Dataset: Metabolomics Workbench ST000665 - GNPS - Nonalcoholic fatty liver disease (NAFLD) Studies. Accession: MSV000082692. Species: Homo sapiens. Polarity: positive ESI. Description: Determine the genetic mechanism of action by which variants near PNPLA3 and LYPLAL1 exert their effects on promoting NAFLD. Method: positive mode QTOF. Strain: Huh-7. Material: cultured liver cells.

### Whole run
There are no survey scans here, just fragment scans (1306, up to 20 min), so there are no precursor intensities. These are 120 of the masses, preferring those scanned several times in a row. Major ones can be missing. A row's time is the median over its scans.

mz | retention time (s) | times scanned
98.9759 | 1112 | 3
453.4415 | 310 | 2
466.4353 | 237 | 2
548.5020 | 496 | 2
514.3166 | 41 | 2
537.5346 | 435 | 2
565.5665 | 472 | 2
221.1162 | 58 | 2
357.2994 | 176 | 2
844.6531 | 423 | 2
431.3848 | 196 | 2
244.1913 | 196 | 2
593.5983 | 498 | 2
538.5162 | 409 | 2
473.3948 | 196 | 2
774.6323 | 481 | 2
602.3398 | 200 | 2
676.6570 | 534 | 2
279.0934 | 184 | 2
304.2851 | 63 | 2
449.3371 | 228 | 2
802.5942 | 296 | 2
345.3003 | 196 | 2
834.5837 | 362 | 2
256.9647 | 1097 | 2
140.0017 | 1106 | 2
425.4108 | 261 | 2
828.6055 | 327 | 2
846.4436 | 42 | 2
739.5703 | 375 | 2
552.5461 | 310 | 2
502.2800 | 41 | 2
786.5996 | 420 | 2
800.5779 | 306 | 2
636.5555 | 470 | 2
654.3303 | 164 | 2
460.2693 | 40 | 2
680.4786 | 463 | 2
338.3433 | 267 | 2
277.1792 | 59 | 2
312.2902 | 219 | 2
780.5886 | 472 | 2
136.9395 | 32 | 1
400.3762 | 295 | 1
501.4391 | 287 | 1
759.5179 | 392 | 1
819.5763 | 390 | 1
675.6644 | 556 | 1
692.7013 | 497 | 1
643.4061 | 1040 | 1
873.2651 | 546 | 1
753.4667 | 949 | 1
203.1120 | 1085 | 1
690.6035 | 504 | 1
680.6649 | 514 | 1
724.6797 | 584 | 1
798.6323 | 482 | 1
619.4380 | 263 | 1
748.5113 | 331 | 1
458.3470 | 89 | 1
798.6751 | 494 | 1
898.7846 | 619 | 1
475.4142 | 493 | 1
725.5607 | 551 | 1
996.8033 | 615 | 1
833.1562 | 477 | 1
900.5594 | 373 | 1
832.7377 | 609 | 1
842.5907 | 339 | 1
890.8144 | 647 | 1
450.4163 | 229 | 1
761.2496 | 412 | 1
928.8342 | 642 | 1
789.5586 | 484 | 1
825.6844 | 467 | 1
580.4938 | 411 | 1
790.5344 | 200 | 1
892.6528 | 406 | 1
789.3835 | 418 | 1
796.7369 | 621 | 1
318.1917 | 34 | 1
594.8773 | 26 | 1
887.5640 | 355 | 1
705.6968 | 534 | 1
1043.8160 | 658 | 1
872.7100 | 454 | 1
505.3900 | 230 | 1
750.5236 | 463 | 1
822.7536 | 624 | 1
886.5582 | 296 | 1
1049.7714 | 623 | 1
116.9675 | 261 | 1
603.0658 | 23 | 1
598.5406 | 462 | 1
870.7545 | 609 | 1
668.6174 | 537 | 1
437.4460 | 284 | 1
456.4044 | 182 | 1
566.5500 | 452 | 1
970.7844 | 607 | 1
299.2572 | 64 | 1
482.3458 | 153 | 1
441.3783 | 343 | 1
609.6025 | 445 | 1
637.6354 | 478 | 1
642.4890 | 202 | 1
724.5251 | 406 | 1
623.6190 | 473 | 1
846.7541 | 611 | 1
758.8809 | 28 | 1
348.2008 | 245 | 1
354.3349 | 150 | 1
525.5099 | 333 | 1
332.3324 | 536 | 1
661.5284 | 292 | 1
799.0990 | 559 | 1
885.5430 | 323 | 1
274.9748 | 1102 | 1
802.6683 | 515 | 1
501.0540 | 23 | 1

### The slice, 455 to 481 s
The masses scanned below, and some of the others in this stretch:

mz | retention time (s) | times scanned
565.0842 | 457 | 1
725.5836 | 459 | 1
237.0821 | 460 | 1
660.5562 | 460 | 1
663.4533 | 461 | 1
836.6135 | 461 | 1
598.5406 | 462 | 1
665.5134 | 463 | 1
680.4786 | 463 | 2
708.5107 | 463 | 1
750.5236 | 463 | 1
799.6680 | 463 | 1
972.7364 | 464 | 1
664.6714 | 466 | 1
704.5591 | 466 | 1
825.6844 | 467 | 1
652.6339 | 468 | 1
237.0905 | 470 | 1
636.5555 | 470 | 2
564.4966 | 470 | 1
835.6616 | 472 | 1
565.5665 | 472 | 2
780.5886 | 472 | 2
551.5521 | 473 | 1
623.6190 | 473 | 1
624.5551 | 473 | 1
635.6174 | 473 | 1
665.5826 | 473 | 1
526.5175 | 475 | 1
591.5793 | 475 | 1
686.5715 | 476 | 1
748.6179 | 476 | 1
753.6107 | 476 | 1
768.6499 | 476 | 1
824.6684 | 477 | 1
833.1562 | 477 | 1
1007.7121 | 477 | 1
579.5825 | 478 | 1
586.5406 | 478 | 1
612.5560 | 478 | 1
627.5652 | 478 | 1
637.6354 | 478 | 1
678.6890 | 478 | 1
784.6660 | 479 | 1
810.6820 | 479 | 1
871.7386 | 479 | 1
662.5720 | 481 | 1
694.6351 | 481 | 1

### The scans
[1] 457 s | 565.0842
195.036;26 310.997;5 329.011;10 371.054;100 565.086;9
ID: Formula candidates: C16H27N2O16P2+, score 0.16.

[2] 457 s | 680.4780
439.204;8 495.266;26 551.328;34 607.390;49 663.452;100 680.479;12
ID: [M+NH4]+ of C42H63O4P; best candidate, uncertain: Tris(2,4-di-tert-butylphenyl)phosphate, CC(C)(C)c1ccc(OP(=O)(Oc2ccc(C(C)(C)C)cc2C(C)(C)C)Oc2ccc(C(C)(C)C)cc2C(C)(C)C)c(C(C)(C)C)c1.
Ranked candidates for C42H63O4P [M+NH4]+:
  Tris(2,4-di-tert-butylphenyl)phosphate, CC(C)(C)c1ccc(OP(=O)(Oc2ccc(C(C)(C)C)cc2C(C)(C)C)Oc2ccc(C(C)(C)C)cc2C(C)(C)C)c(C(C)(C)C)c1, p=0.65
  tris(3,5-ditert-butylphenyl) phosphate, CC(C)(C)c1cc(OP(=O)(Oc2cc(C(C)(C)C)cc(C(C)(C)C)c2)Oc2cc(C(C)(C)C)cc(C(C)(C)C)c2)cc(C(C)(C)C)c1, p=0.04
  not listed, p=0.31
Assigned peaks:
  439.204: C26H32O4P+
  495.266: C30H40O4P+
  551.328: C34H48O4P+
  607.390: C38H56O4P+ (loss of C4H11N)
  663.452: C42H64O4P+ (loss of NH3)
  680.479: C42H67NO4P+ precursor

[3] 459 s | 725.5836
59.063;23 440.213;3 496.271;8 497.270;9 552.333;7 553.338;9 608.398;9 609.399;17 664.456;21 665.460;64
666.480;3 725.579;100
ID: Best ion formula, uncertain: C45H77N2O5+. This ion alone may not settle the call.

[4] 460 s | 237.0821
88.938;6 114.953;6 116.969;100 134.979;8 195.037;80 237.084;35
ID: Likely inorganic or metal-containing ion.

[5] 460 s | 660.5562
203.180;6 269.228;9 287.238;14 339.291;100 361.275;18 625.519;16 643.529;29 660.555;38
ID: Fragments are those of a diacylglycerol. Mass fits DG 18:1_20:4, C41H70O5, as [M+NH4]+.
Assigned peaks:
  203.180: C15H23+
  269.228: C20H29+
  287.238: C20H31O+
  339.291: C21H39O3+
  361.275: C23H37O3+
  625.519: C41H69O4+ (loss of H2O + NH3)
  643.529: C41H71O5+ (loss of NH3)
  660.555: C41H74NO5+ precursor

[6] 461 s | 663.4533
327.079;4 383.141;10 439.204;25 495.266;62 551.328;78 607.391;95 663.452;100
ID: Comes out with scan 2, and together they fit one molecule, C42H63O4P, as [M+NH4]+ there and [M+H]+ here. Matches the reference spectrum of Tris(2,4-di-tert-butylphenyl)phosphate. Formula C42H63O4P, ion [M+H]+, structure C(C)(C)(C)c1cc(C(C)(C)C)ccc1OP(=O)(Oc1ccc(C(C)(C)C)cc1C(C)(C)C)Oc1ccc(C(C)(C)C)cc1C(C)(C)C.
Assigned peaks:
  383.141: C22H24O4P+
  439.204: C26H32O4P+
  495.266: C30H40O4P+
  551.328: C34H48O4P+
  607.391: C38H56O4P+ (loss of C4H8)
  663.452: C42H64O4P+ precursor

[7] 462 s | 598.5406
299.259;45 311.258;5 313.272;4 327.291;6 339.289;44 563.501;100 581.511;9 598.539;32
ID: The fragments point to diacylglycerol: DG 15:0_18:1, C36H68O5, [M+NH4]+.
Assigned peaks:
  299.259: C18H35O3+
  311.258: C19H35O3+
  313.272: C19H37O3+
  327.291: C20H39O3+
  339.289: C21H39O3+
  563.501: C36H67O4+ (loss of H2O + NH3)
  581.511: C36H69O5+ (loss of NH3)
  598.539: C36H72NO5+ precursor

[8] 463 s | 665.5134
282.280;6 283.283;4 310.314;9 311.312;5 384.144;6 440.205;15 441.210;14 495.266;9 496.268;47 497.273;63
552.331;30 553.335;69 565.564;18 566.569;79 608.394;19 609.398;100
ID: Appears at about the same time as scan 5, and the two masses fit one molecule, C41H70O5, as [M+NH4]+ there and [M+Na]+ here. That would make the ion C41H70NaO5+.

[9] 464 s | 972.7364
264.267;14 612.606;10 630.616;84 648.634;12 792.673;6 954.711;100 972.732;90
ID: The ion is C54H102NO13+. Class: Sphingolipids.
Assigned peaks:
  264.267: C18H34N+
  630.616: C42H80NO2+
  648.634: C42H82NO3+
  792.673: C48H90NO7+
  972.732: C54H102NO13+ precursor

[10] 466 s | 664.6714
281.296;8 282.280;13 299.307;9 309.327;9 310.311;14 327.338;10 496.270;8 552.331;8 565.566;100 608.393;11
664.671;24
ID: Formula candidates: C42H86N3O2+, score 0.12.

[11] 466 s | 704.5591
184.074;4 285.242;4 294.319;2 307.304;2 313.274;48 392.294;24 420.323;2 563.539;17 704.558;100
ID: The ion is C39H79NO7P+. Class: Glycerophospholipids.
Assigned peaks:
  184.074: C5H15NO4P+
  285.242: C17H33O3+
  313.274: C19H37O3+
  392.294: C20H43NO4P+
  420.323: C22H47NO4P+
  563.539: C37H71O3+
  704.558: C39H79NO7P+ precursor

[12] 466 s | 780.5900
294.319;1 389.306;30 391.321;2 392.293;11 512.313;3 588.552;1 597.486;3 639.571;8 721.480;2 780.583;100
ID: C45H82NO7P, [M+H]+: PE O-40:5 or an isomer (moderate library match). Compound class: ether phosphatidylethanolamine.
Assigned peaks:
  389.306: C25H41O3+
  512.313: C27H47NO6P+
  639.571: C43H75O3+
  780.583: C45H83NO7P+ precursor

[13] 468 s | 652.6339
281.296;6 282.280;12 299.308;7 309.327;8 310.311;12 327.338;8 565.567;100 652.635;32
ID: Formula candidates: C40H82N3O3+, score 0.09.

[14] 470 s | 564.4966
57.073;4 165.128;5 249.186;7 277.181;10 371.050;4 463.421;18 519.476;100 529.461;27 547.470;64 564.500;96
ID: Best ion formula, uncertain: C35H66NO4+.
Assigned peaks:
  165.128: C11H17O+
  249.186: C16H25O2+
  277.181: C17H25O3+
  463.421: C33H53N+•
  519.476: C34H63O3+ (loss of CH3NO)
  529.461: C35H61O3+ (loss of H2O + NH3)
  547.470: C35H63O4+ (loss of NH3)
  564.500: C35H66NO4+ precursor

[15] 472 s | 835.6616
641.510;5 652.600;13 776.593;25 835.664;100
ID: Probably SM 42:2;O2, C47H93N2O6P, as [M+Na]+.
Assigned peaks:
  776.593: C44H84NNaO6P+ (loss of C3H9N)
  835.664: C47H93N2NaO6P+ precursor

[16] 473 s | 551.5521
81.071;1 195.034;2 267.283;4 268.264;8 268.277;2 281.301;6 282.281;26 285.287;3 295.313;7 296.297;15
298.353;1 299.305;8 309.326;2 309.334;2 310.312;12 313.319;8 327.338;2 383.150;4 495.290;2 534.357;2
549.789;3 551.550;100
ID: Tentatively N-[2-(hexadecanoylamino)ethyl]heptadecanamide, CCCCCCCCCCCCCCCCC(=O)NCCNC(=O)CCCCCCCCCCCCCCC or a related isomer (C35H70N2O2, [M+H]+).
Assigned peaks:
  81.071: C6H9+
  268.264: C17H34NO+
  282.281: C18H36NO+
  295.313: C19H39N2+
  296.297: C19H38NO+
  299.305: C18H39N2O+
  309.326: C20H41N2+
  310.312: C20H40NO+
  327.338: C20H43N2O+
  551.550: C35H71N2O2+ precursor

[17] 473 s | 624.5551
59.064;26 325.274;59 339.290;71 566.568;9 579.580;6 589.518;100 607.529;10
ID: The fragments point to diacylglycerol: DG 17:1_18:1, C38H70O5, [M+NH4]+. Chain lengths come from the fragments; sn-positions and double-bond positions are open.
Assigned peaks:
  325.274: C20H37O3+
  339.290: C21H39O3+
  589.518: C38H69O4+ (loss of H2O + NH3)
  607.529: C38H71O5+ (loss of NH3)

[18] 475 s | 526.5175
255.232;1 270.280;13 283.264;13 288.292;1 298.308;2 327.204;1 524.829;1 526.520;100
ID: The ion is C33H68NO3+.
Assigned peaks:
  255.232: C16H31O2+
  270.280: C17H36NO+
  283.264: C18H35O2+
  526.520: C33H68NO3+ precursor

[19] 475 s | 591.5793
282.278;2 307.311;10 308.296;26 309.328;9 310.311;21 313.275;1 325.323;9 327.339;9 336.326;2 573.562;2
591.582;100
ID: Tentatively N-[2-[[(Z)-octadec-9-enoyl]amino]ethyl]octadecanamide, CCCCCCCCC=CCCCCCCCC(=O)NCCNC(=O)CCCCCCCCCCCCCCCCC or a related isomer (C38H74N2O2, [M+H]+). Class: Fatty Acyls.
Assigned peaks:
  282.278: C18H36NO+
  307.311: C20H39N2+
  308.296: C20H38NO+
  309.328: C20H41N2+
  310.311: C20H40NO+
  325.323: C20H41N2O+
  327.339: C20H43N2O+
  336.326: C22H42NO+
  591.582: C38H75N2O2+ precursor

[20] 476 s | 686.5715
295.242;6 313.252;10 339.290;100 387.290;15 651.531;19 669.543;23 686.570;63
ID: DG 18:1_22:5, C43H72O5, [M+NH4]+; diacylglycerol by its class-specific fragments.
Assigned peaks:
  295.242: C22H31+
  313.252: C22H33O+
  339.290: C21H39O3+
  387.290: C25H39O3+
  669.543: C43H73O5+ (loss of NH3)
  686.570: C43H76NO5+ precursor

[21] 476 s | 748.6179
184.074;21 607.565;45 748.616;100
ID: Formula candidates: C42H87NO7P+, score 0.40.

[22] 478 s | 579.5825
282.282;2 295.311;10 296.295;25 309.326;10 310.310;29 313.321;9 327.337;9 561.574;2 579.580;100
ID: Likely N-[2-(heptadecanoylamino)ethyl]octadecanamide, CCCCCCCCCCCCCCCCCC(=O)NCCNC(=O)CCCCCCCCCCCCCCCC or a close isomer (C37H74N2O2, [M+H]+). Class: Fatty Acyls.
Assigned peaks:
  282.282: C18H36NO+
  295.311: C19H39N2+
  296.295: C19H38NO+
  309.326: C20H41N2+
  310.310: C20H40NO+
  313.321: C19H41N2O+
  327.337: C20H43N2O+
  561.574: C37H73N2O+ (loss of H2O)
  579.580: C37H75N2O2+ precursor

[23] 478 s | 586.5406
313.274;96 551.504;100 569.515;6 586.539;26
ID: [M+NH4]+ of DG 16:0_16:0, C35H68O5 (rule-based lipid annotation).
Assigned peaks:
  313.274: C19H37O3+
  551.504: C35H67O4+ (loss of H2O + NH3)
  569.515: C35H69O5+ (loss of NH3)
  586.539: C35H72NO5+ precursor

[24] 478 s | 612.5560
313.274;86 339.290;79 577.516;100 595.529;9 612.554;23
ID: The fragments point to diacylglycerol: DG 16:0_18:1, C37H70O5, [M+NH4]+.
Assigned peaks:
  313.274: C19H37O3+
  339.290: C21H39O3+
  577.516: C37H69O4+ (loss of H2O + NH3)
  595.529: C37H71O5+ (loss of NH3)
  612.554: C37H74NO5+ precursor

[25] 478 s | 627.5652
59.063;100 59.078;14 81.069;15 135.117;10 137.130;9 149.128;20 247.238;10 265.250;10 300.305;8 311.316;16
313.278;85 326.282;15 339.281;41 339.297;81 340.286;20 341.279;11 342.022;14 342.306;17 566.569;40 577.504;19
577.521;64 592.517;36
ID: The ion is C37H75N2O5+. This ion alone may not settle the call.

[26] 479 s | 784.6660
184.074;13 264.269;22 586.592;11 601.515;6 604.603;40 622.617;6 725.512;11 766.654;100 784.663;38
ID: C46H90NO8+; most likely C46H89NO8 as [M+H]+. No structure assigned. Class: Sphingolipids.
Assigned peaks:
  264.269: C18H34N+
  586.592: C40H76NO+
  604.603: C40H78NO2+
  622.617: C40H80NO3+
  766.654: C46H88NO7+ (loss of H2O)
  784.663: C46H90NO8+ precursor

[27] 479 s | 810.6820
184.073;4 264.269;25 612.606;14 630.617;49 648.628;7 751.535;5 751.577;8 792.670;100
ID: Tentatively the lipid HexCer 42:2;O2 (C48H91NO8, [M+H]+).
Assigned peaks:
  264.269: C18H34N+
  630.617: C42H80NO2+
  648.628: C42H82NO3+
  792.670: C48H90NO7+ (loss of H2O)

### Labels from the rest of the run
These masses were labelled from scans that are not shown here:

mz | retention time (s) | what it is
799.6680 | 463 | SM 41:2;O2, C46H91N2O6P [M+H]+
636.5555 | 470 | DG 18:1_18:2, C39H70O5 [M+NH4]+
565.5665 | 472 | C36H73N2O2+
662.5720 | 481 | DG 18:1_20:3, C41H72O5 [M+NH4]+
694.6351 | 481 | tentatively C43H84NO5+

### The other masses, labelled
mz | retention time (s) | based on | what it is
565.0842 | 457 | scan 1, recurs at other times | unassigned (perhaps background, or a peak's tail)
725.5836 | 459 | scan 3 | tentatively C45H77N2O5+
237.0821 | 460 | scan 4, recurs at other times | probably an inorganic or metal-containing ion (perhaps background, or a peak's tail)
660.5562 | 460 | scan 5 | DG 18:1_20:4, C41H70O5 [M+NH4]+
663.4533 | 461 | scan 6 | putatively Tris(2,4-di-tert-butylphenyl)phosphate, C42H63O4P [M+H]+, usually a lab contaminant
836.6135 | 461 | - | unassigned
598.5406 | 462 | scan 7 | DG 15:0_18:1, C36H68O5 [M+NH4]+
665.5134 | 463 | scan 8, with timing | probably [M+Na]+ of the molecule that gives 660.5562 (DG 18:1_20:4)
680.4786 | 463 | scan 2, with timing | probably [M+NH4]+ of the molecule that gives 663.4533 (putatively Tris(2,4-di-tert-butylphenyl)phosphate), usually a lab contaminant
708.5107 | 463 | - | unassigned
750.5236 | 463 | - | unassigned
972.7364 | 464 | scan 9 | C54H102NO13+
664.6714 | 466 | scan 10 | unassigned
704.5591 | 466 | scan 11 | C39H79NO7P+
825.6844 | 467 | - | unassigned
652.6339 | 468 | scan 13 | unassigned
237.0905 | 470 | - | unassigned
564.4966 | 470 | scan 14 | tentatively C35H66NO4+
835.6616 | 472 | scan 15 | likely SM 42:2;O2, C47H93N2O6P [M+Na]+
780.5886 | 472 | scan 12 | tentatively PE O-40:5 or an isomer, C45H82NO7P [M+H]+
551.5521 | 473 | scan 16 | tentatively N-[2-(hexadecanoylamino)ethyl]heptadecanamide or an isomer, C35H70N2O2 [M+H]+, usually a lab contaminant
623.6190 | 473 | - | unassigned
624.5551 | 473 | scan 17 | DG 17:1_18:1, C38H70O5 [M+NH4]+
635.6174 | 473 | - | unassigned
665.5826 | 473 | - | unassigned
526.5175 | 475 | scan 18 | C33H68NO3+
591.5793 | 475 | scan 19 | tentatively N-[2-[[(Z)-octadec-9-enoyl]amino]ethyl]octadecanamide or an isomer, C38H74N2O2 [M+H]+, usually a lab contaminant
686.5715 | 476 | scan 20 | DG 18:1_22:5, C43H72O5 [M+NH4]+
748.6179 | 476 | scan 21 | unassigned
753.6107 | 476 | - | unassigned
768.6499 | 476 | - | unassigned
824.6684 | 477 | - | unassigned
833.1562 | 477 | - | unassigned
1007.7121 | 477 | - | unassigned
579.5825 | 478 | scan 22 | likely N-[2-(heptadecanoylamino)ethyl]octadecanamide or an isomer, C37H74N2O2 [M+H]+, usually a lab contaminant
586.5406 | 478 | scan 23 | DG 16:0_16:0, C35H68O5 [M+NH4]+
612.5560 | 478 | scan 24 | DG 16:0_18:1, C37H70O5 [M+NH4]+
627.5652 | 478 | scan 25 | probably C37H75N2O5+
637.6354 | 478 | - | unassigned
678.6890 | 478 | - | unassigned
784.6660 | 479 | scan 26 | probably C46H89NO8 [M+H]+
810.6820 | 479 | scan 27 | tentatively HexCer 42:2;O2, C48H91NO8 [M+H]+
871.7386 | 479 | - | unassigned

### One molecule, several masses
- At 460 s, 2 masses probably come from one molecule, DG 18:1_20:4 (C41H70O5): 660.5562 [M+NH4]+ and 665.5134 [M+Na]+.
- At 461 s, 2 masses probably come from one molecule, putatively Tris(2,4-di-tert-butylphenyl)phosphate (C42H63O4P), usually a lab contaminant: 663.4533 [M+H]+ and 680.4786 [M+NH4]+.